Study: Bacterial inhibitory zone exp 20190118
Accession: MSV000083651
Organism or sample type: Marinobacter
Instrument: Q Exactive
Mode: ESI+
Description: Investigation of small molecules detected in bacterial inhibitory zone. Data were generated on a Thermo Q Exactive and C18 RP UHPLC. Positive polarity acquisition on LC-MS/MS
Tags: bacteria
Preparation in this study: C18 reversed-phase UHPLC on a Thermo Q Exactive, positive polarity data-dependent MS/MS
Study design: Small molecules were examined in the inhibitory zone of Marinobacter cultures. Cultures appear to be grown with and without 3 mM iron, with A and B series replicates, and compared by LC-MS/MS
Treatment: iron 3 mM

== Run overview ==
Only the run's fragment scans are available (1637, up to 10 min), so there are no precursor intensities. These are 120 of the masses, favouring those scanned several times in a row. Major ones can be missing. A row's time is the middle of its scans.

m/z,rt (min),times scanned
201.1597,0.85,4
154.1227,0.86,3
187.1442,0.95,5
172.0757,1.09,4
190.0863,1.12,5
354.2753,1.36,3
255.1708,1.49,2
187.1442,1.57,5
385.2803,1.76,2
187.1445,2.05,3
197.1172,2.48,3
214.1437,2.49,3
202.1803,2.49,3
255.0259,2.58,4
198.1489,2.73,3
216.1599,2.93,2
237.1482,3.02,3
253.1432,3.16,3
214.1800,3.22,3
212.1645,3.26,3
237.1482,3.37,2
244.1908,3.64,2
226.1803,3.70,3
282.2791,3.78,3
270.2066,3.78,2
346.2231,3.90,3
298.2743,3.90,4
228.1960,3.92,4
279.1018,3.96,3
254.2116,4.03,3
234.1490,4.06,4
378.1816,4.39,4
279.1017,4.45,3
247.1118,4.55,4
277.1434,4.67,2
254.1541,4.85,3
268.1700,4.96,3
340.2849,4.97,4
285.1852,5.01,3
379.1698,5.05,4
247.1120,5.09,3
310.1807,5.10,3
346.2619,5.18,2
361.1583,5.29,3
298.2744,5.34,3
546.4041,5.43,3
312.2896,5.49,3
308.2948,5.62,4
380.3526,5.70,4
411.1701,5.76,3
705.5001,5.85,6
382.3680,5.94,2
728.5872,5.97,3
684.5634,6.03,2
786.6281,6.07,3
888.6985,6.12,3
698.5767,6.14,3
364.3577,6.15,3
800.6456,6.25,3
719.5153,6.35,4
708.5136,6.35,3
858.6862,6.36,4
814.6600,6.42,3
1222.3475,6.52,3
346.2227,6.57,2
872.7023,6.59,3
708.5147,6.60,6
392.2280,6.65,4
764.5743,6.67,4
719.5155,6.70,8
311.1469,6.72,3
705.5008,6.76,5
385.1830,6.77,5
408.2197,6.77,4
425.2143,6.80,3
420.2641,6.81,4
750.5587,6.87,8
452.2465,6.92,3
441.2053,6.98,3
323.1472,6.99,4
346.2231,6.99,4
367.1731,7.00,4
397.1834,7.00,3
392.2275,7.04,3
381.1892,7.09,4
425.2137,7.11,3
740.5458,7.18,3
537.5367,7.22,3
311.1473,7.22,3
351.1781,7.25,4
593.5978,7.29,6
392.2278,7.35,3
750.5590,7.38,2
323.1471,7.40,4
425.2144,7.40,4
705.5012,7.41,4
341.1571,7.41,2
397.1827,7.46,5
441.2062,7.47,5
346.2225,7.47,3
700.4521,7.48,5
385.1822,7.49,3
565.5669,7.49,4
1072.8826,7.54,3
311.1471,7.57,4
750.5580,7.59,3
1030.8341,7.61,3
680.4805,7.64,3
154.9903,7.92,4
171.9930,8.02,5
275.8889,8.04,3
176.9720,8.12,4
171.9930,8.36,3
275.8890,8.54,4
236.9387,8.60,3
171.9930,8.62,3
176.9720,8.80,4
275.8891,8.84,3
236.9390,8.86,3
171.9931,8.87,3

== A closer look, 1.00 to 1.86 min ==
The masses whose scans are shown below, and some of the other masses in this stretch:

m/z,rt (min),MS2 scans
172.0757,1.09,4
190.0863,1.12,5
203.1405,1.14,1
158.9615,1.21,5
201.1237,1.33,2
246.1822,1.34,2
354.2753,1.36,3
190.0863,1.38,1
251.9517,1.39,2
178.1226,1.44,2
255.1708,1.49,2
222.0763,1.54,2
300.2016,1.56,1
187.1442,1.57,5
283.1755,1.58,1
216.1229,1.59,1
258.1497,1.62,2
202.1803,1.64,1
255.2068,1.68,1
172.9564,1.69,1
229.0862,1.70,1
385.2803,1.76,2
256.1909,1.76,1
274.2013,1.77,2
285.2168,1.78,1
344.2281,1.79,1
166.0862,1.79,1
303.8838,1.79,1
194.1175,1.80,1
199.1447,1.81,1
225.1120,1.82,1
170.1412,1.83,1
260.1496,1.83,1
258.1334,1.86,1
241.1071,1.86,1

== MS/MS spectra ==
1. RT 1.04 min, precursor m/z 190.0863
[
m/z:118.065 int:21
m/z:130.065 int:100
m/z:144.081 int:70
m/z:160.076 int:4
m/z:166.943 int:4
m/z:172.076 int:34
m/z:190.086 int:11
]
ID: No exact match. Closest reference: Indolelactic acid, O=C(O)C(O)Cc1c[nH]c2ccccc12 ([M+H]+ 206.0812), shifted by -15.9949 (-O). Formula C11H11NO2, [M+H]+. The scaffold is a hypothesis.
Peak formulas, by exact mass:
  118.065: C8H8N+ (loss of C3H4O2)
  130.065: C9H8N+ (loss of C2H4O2)
  144.081: C10H10N+ (loss of CH2O2)
  160.076: C10H10NO+ (loss of CH2O)
  172.076: C11H10NO+ (loss of H2O)
  190.086: C11H12NO2+ (precursor)

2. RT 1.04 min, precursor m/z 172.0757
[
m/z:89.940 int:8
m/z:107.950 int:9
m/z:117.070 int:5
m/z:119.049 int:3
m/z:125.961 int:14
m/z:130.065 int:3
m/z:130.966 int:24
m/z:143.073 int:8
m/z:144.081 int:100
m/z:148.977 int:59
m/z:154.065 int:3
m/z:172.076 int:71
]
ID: Composition C11H10NO+; not identified further. Estimated probability 0.93.
Peak formulas, by exact mass:
  117.070: C9H9+ (loss of C2HNO)
  144.081: C10H10N+ (loss of CO)
  172.076: C11H10NO+ (precursor)

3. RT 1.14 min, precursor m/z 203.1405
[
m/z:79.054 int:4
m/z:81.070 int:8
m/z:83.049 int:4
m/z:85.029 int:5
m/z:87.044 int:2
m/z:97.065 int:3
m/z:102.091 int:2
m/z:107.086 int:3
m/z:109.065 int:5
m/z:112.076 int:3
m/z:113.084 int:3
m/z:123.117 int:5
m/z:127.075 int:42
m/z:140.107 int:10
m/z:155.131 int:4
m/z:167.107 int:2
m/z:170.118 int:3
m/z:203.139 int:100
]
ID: Tentative composition C9H19N2O3+. Estimated probability 0.84.
Peak formulas, by exact mass:
  79.054: C6H7+
  81.070: C6H9+
  83.049: C5H7O+
  85.029: C4H5O2+
  87.044: C4H7O2+
  97.065: C6H9O+
  102.091: C5H12NO+
  107.086: C8H11+
  109.065: C7H9O+
  112.076: C6H10NO+ (loss of C3H9NO2)
  127.075: C7H11O2+ (loss of C2H8N2O)
  140.107: C8H14NO+ (loss of CH5NO2)
  203.139: C9H19N2O3+ (precursor)

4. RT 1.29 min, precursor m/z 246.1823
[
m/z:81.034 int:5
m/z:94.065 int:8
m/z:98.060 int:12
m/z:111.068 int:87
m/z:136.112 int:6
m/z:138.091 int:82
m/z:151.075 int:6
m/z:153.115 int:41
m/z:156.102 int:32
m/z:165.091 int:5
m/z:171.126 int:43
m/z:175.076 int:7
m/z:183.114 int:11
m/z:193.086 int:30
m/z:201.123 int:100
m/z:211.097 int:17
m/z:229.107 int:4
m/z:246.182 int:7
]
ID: Low-mass fragments fit 156.102 C8H14NO2+, 136.112 C9H14N+, 94.065 C6H8N+, 81.034 C5H5O+.

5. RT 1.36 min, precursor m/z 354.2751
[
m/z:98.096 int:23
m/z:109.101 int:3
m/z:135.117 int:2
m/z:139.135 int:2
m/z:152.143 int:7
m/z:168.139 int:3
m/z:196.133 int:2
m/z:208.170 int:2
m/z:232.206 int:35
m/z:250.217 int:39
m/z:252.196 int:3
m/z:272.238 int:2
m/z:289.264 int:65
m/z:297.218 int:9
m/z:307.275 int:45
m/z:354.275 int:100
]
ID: Likely formula C19H35N3O3 ([M+H]+, ion C19H36N3O3+). Estimated probability 0.80.
Peak formulas, by exact mass:
  98.096: C6H12N+
  109.101: C8H13+
  152.143: C10H18N+
  168.139: C10H18NO+
  232.206: C16H26N+
  250.217: C16H28NO+
  252.196: C15H26NO2+
  297.218: C16H29N2O3+ (loss of C3H7N)
  354.275: C19H36N3O3+ (precursor)

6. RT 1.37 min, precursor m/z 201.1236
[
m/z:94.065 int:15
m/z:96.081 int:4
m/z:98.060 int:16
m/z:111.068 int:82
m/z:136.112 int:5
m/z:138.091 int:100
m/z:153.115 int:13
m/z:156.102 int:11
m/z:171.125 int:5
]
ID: Tentative composition C9H17N2O3+. Estimated probability 0.84.
Peak formulas, by exact mass:
  94.065: C6H8N+
  98.060: C5H8NO+
  138.091: C8H12NO+ (loss of CH5NO2)
  156.102: C8H14NO2+ (loss of CH3NO)

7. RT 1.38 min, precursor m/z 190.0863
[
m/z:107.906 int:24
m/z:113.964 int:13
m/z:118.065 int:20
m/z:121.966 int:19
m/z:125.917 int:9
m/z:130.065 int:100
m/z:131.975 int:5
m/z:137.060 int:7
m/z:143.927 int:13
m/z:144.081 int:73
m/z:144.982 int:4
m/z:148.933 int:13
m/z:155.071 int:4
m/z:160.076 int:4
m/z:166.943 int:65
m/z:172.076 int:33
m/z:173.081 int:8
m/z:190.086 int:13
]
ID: Composition C11H12NO2+; not identified further. This ion alone may not settle the call. Estimated probability 0.90.
Peak formulas, by exact mass:
  118.065: C8H8N+ (loss of C3H4O2)
  130.065: C9H8N+ (loss of C2H4O2)
  137.060: C8H9O2+ (loss of C3H3N)
  144.081: C10H10N+ (loss of CH2O2)
  172.076: C11H10NO+ (loss of H2O)
  190.086: C11H12NO2+ (precursor)

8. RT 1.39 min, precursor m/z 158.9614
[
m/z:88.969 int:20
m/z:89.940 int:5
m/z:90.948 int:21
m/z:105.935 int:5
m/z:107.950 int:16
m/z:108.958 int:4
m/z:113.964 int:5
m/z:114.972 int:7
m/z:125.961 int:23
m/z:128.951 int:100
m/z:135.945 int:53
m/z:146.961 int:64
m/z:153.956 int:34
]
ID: Likely salt cluster ion. Estimated probability 0.80.

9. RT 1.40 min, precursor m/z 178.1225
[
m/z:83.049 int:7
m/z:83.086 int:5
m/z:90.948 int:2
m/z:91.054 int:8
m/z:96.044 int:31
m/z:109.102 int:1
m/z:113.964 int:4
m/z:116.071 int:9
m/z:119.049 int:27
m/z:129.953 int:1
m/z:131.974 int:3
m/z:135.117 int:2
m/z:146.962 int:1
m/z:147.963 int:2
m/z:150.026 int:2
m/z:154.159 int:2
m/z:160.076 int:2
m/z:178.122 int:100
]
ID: Composition C11H16NO+; not identified further. Estimated probability 0.93.
Peak formulas, by exact mass:
  83.049: C5H7O+ (loss of C6H9N)
  83.086: C6H11+ (loss of C5H5NO)
  91.054: C7H7+ (loss of C4H9NO)
  96.044: C5H6NO+ (loss of C6H10)
  109.102: C8H13+ (loss of C3H3NO)
  119.049: C8H7O+ (loss of C3H9N)
  135.117: C10H15+ (loss of HNCO)
  178.122: C11H16NO+ (precursor)

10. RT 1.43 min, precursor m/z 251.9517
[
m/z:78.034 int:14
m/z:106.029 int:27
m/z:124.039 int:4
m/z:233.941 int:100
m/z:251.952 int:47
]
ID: Neutral losses: H2O to 233.941.

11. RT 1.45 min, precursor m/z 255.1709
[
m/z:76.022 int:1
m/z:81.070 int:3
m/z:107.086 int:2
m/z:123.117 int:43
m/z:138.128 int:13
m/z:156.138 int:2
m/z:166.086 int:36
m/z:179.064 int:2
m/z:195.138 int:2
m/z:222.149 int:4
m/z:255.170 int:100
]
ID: Likely formula C13H22N2O3 ([M+H]+, ion C13H23N2O3+). Estimated probability 0.96.
Peak formulas, by exact mass:
  81.070: C6H9+
  123.117: C9H15+
  138.128: C9H16N+
  156.138: C9H18NO+ (loss of C4H5NO2)
  166.086: C9H12NO2+ (loss of C4H11NO)
  195.138: C12H19O2+ (loss of CH4N2O)
  255.170: C13H23N2O3+ (precursor)
Ranked candidates for C13H22N2O3 [M+H]+:
  CC1(C)CC(N2C(=O)CCC2=O)CC(C)(C)N1O, p=0.50
  CC1(C)CC(NC(=O)C=CC=O)CC(C)(C)N1O, p=0.04
  none of these, p=0.46

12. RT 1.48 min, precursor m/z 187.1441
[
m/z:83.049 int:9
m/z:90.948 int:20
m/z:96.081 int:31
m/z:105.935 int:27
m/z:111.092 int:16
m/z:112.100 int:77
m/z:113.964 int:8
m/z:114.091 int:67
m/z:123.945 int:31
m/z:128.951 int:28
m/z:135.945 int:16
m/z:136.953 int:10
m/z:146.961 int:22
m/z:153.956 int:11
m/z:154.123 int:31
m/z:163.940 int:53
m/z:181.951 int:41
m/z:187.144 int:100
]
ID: Likely formula C9H18N2O2 ([M+H]+, ion C9H19N2O2+).

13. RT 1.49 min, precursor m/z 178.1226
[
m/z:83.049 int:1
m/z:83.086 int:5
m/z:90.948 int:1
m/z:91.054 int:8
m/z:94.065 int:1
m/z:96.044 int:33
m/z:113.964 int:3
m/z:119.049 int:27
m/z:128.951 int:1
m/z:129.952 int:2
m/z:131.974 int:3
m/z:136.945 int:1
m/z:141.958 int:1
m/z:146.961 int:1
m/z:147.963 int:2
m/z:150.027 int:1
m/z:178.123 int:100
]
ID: Composition C11H16NO+; not identified further. Estimated probability 0.93.
Peak formulas, by exact mass:
  83.086: C6H11+ (loss of C5H5NO)
  91.054: C7H7+ (loss of C4H9NO)
  96.044: C5H6NO+ (loss of C6H10)
  119.049: C8H7O+ (loss of C3H9N)
  178.123: C11H16NO+ (precursor)

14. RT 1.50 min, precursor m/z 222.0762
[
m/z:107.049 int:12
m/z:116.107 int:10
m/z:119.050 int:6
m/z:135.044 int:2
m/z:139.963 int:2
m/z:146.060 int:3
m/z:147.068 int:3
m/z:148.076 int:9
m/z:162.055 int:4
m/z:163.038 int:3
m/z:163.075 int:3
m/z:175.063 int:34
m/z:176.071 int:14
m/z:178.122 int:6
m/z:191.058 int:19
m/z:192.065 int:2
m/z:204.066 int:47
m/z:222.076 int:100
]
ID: Likely formula C11H11NO4 ([M+H]+, ion C11H12NO4+). Estimated probability 0.97.
Peak formulas, by exact mass:
  107.049: C7H7O+
  119.050: C8H7O+
  135.044: C8H7O2+ (loss of C3H5NO2)
  146.060: C9H8NO+ (loss of C2H4O3)
  148.076: C9H10NO+ (loss of C2H2O3)
  162.055: C9H8NO2+ (loss of C2H4O2)
  163.038: C9H7O3+ (loss of C2H5NO)
  163.075: C10H11O2+ (loss of CHNO2)
  175.063: C10H9NO2+•
  176.071: C10H10NO2+ (loss of CH2O2)
  191.058: C10H9NO3+•
  192.065: C10H10NO3+ (loss of CH2O)
  204.066: C11H10NO3+ (loss of H2O)
  222.076: C11H12NO4+ (precursor)

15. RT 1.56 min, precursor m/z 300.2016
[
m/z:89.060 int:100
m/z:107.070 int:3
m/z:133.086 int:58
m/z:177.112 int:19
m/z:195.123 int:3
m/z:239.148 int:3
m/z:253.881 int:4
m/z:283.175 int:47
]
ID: Best structure, with high confidence: Hexaethylene glycol, OCCOCCOCCOCCOCCOCCO (C12H26O7, [M+NH4]+). Estimated probability 0.95. Class: Organooxygen compounds.
Peak formulas, by exact mass:
  89.060: C4H9O2+
  133.086: C6H13O3+
  283.175: C12H27O7+ (loss of NH3)
Ranked candidates for C12H26O7 [M+NH4]+:
  Hexaethylene glycol, OCCOCCOCCOCCOCCOCCO, p=0.95
  none of these, p=0.05

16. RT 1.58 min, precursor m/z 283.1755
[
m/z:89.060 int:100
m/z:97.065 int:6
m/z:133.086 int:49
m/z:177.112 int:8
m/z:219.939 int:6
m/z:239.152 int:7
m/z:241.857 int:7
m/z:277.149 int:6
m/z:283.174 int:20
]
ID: Elutes with scan 15, and together they fit one molecule, C12H26O7, as [M+NH4]+ there and [M+H]+ here. [M+H]+ of C12H26O7, probably Hexaethylene glycol, OCCOCCOCCOCCOCCOCCO. Estimated probability 0.82.
Peak formulas, by exact mass:
  89.060: C4H9O2+
  97.065: C6H9O+
  133.086: C6H13O3+
  177.112: C8H17O4+
  283.174: C12H27O7+ (precursor)
Ranked candidates for C12H26O7 [M+H]+:
  Hexaethylene glycol, OCCOCCOCCOCCOCCOCCO, p=0.82
  none of these, p=0.18

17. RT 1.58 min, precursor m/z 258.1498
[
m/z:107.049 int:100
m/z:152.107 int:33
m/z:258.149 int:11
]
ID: Likely formula C16H19NO2 ([M+H]+, ion C16H20NO2+). Estimated probability 0.72.
Peak formulas, by exact mass:
  107.049: C7H7O+
  152.107: C9H14NO+
  258.149: C16H20NO2+ (precursor)

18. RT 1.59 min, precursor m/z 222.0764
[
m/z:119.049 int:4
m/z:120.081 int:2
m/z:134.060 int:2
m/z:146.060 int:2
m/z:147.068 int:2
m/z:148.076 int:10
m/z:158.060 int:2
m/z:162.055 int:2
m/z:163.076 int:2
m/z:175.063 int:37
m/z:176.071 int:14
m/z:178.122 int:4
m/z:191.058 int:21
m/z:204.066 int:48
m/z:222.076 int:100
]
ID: Likely formula C11H11NO4 ([M+H]+, ion C11H12NO4+). Estimated probability 0.97.
Peak formulas, by exact mass:
  119.049: C8H7O+
  120.081: C8H10N+
  146.060: C9H8NO+ (loss of C2H4O3)
  148.076: C9H10NO+ (loss of C2H2O3)
  163.076: C10H11O2+ (loss of CHNO2)
  175.063: C10H9NO2+•
  176.071: C10H10NO2+ (loss of CH2O2)
  191.058: C10H9NO3+•
  204.066: C11H10NO3+ (loss of H2O)
  222.076: C11H12NO4+ (precursor)

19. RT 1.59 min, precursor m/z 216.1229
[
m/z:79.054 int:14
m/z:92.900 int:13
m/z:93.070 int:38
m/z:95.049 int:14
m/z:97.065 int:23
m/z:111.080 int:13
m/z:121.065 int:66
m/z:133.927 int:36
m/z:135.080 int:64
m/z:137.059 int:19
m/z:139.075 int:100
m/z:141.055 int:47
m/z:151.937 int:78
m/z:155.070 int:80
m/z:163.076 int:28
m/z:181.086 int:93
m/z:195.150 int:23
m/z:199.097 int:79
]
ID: Likely formula C10H14O4 ([M+NH4]+, ion C10H18NO4+). Estimated probability 0.97.
Peak formulas, by exact mass:
  79.054: C6H7+
  93.070: C7H9+
  95.049: C6H7O+
  97.065: C6H9O+
  111.080: C7H11O+
  121.065: C8H9O+
  135.080: C9H11O+
  137.059: C8H9O2+
  139.075: C8H11O2+ (loss of C2H7NO2)
  141.055: C7H9O3+ (loss of C3H9NO)
  155.070: C8H11O3+ (loss of C2H7NO)
  163.076: C10H11O2+ (loss of 2 H2O + NH3)
  181.086: C10H13O3+ (loss of H2O + NH3)
  199.097: C10H15O4+ (loss of NH3)

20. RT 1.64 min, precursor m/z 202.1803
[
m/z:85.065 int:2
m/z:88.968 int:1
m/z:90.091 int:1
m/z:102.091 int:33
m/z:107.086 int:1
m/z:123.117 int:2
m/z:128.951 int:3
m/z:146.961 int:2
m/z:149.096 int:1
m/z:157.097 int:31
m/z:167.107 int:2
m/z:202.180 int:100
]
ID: Likely formula C11H23NO2 ([M+H]+, ion C11H24NO2+). Estimated probability 0.79.
Peak formulas, by exact mass:
  85.065: C5H9O+
  102.091: C5H12NO+
  123.117: C9H15+
  202.180: C11H24NO2+ (precursor)
Ranked candidates for C11H23NO2 [M+H]+:
  4-Hydroxy-1-(2-hydroxyethyl)-2,2,6,6-tetramethylpiperidine, CC1(C)CC(O)CC(C)(C)N1CCO, p=0.37
  none of these, p=0.63

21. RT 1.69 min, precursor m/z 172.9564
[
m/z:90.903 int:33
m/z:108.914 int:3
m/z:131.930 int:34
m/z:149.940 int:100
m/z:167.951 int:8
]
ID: Likely inorganic or metal-containing ion. Estimated probability 0.80.

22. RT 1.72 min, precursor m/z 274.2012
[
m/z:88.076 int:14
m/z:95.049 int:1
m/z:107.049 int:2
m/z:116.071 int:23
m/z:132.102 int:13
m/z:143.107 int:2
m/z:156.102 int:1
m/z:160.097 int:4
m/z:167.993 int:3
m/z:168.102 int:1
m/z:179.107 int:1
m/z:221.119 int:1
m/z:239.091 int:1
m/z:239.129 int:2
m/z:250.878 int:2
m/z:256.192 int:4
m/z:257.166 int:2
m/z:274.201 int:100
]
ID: Tentative composition C14H28NO4+. Estimated probability 0.88.
Peak formulas, by exact mass:
  88.076: C4H10NO+
  95.049: C6H7O+
  107.049: C7H7O+
  116.071: C5H10NO2+
  132.102: C6H14NO2+
  143.107: C8H15O2+
  156.102: C8H14NO2+
  160.097: C7H14NO3+
  179.107: C11H15O2+
  256.192: C14H26NO3+ (loss of H2O)
  274.201: C14H28NO4+ (precursor)

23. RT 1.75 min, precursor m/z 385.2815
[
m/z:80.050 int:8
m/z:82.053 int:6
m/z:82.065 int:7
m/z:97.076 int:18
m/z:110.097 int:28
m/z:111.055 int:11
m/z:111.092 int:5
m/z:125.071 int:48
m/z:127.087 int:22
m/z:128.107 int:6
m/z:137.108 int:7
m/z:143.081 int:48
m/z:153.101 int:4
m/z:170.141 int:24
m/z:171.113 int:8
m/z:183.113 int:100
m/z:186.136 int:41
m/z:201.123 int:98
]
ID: Tentative formulas, best first: C19H37N4O4+ 0.21. Low-mass fragments fit 143.081 C6H11N2O2+, 137.108 C8H13N2+, 111.055 C5H7N2O+, 110.097 C7H12N+, 97.076 C5H9N2+, 82.065 C5H8N+, 80.050 C5H6N+.

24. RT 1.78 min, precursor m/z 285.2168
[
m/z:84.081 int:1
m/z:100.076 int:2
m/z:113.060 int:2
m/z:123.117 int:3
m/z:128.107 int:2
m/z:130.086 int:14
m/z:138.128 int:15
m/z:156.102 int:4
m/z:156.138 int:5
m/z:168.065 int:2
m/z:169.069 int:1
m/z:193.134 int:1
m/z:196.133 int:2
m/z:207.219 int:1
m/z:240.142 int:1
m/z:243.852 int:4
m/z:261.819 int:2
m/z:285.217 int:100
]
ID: Likely formula C15H28N2O3 ([M+H]+, ion C15H29N2O3+). Estimated probability 0.85.
Peak formulas, by exact mass:
  84.081: C5H10N+
  100.076: C5H10NO+
  113.060: C6H9O2+
  123.117: C9H15+
  128.107: C7H14NO+
  130.086: C6H12NO2+
  138.128: C9H16N+
  156.102: C8H14NO2+
  156.138: C9H18NO+
  196.133: C11H18NO2+ (loss of C4H11NO)
  285.217: C15H29N2O3+ (precursor)

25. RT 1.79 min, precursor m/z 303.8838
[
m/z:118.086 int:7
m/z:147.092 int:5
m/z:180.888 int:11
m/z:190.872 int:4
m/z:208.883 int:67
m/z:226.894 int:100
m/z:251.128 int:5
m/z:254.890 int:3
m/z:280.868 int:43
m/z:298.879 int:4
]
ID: Likely inorganic or metal-containing ion. Estimated probability 0.80.

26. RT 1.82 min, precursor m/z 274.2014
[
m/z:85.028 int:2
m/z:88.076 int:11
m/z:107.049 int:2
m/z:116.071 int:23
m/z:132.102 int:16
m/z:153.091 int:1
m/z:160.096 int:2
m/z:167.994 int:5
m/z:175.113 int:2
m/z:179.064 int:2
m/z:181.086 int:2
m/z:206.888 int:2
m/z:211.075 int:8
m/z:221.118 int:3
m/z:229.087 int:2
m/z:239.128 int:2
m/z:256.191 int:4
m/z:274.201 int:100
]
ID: Tentative composition C14H28NO4+. Estimated probability 0.88.
Peak formulas, by exact mass:
  85.028: C4H5O2+
  88.076: C4H10NO+
  107.049: C7H7O+
  116.071: C5H10NO2+
  132.102: C6H14NO2+
  160.096: C7H14NO3+
  175.113: C12H15O+
  256.191: C14H26NO3+ (loss of H2O)
  274.201: C14H28NO4+ (precursor)

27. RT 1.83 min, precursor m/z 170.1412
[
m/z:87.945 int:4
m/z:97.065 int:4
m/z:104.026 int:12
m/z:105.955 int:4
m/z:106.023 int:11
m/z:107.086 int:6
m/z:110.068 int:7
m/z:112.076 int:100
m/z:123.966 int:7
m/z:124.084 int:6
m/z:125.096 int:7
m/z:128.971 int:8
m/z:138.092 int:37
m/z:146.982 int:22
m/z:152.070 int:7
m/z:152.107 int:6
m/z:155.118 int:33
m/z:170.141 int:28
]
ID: Low-mass fragments fit 155.118 C8H15N2O+.

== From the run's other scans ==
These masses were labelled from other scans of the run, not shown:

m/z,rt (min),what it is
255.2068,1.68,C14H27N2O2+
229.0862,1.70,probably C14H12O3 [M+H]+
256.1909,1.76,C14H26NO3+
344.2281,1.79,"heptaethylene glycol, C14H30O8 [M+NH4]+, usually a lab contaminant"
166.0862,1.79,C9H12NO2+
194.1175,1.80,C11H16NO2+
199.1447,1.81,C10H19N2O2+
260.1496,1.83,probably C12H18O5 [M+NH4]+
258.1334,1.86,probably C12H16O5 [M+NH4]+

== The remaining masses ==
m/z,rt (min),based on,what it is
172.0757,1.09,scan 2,C11H10NO+
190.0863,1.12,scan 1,probably C11H11NO2 [M+H]+
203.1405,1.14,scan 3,tentatively C9H19N2O3+
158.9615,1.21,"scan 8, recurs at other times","probably a salt cluster ion (perhaps background, or a peak's tail)"
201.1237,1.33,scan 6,tentatively C9H17N2O3+
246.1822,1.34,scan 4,unlabelled
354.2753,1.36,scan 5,probably C19H35N3O3 [M+H]+
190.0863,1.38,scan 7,probably C11H12NO2+
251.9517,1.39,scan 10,unlabelled
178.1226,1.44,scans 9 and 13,C11H16NO+
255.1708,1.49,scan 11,probably C13H22N2O3 [M+H]+
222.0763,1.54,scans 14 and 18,probably C11H11NO4 [M+H]+
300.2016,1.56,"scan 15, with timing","probably [M+NH4]+ of the molecule that gives 283.1755 (likely Hexaethylene glycol), usually a lab contaminant"
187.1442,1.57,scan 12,probably C9H18N2O2 [M+H]+
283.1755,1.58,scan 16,"likely Hexaethylene glycol, C12H26O7 [M+H]+, usually a lab contaminant"
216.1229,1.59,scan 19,probably C10H14O4 [M+NH4]+
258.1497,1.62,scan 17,probably C16H19NO2 [M+H]+
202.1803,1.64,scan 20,probably C11H23NO2 [M+H]+
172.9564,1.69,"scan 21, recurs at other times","probably an inorganic or metal-containing ion (perhaps background, or a peak's tail)"
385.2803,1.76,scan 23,unlabelled
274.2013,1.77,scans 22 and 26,tentatively C14H28NO4+
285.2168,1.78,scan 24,probably C15H28N2O3 [M+H]+
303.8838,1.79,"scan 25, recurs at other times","probably an inorganic or metal-containing ion (perhaps background, or a peak's tail)"
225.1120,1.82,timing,probably [M+H-H2O]+ of the molecule that gives 260.1496 (C12H18O5)
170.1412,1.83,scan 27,unlabelled
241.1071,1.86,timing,probably [M+H]+ of the molecule that gives 258.1334 (C12H16O5)

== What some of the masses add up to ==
- At 1.58 min, 2 masses probably come from one molecule, likely Hexaethylene glycol (C12H26O7), usually a lab contaminant: 283.1755 [M+H]+ and 300.2016 [M+NH4]+.
- At 1.83 min, 2 masses probably come from one molecule, C12H18O5: 260.1496 [M+NH4]+ and 225.1120 [M+H-H2O]+.
- At 1.86 min, 2 masses probably come from one molecule, C12H16O5: 258.1334 [M+NH4]+ and 241.1071 [M+H]+.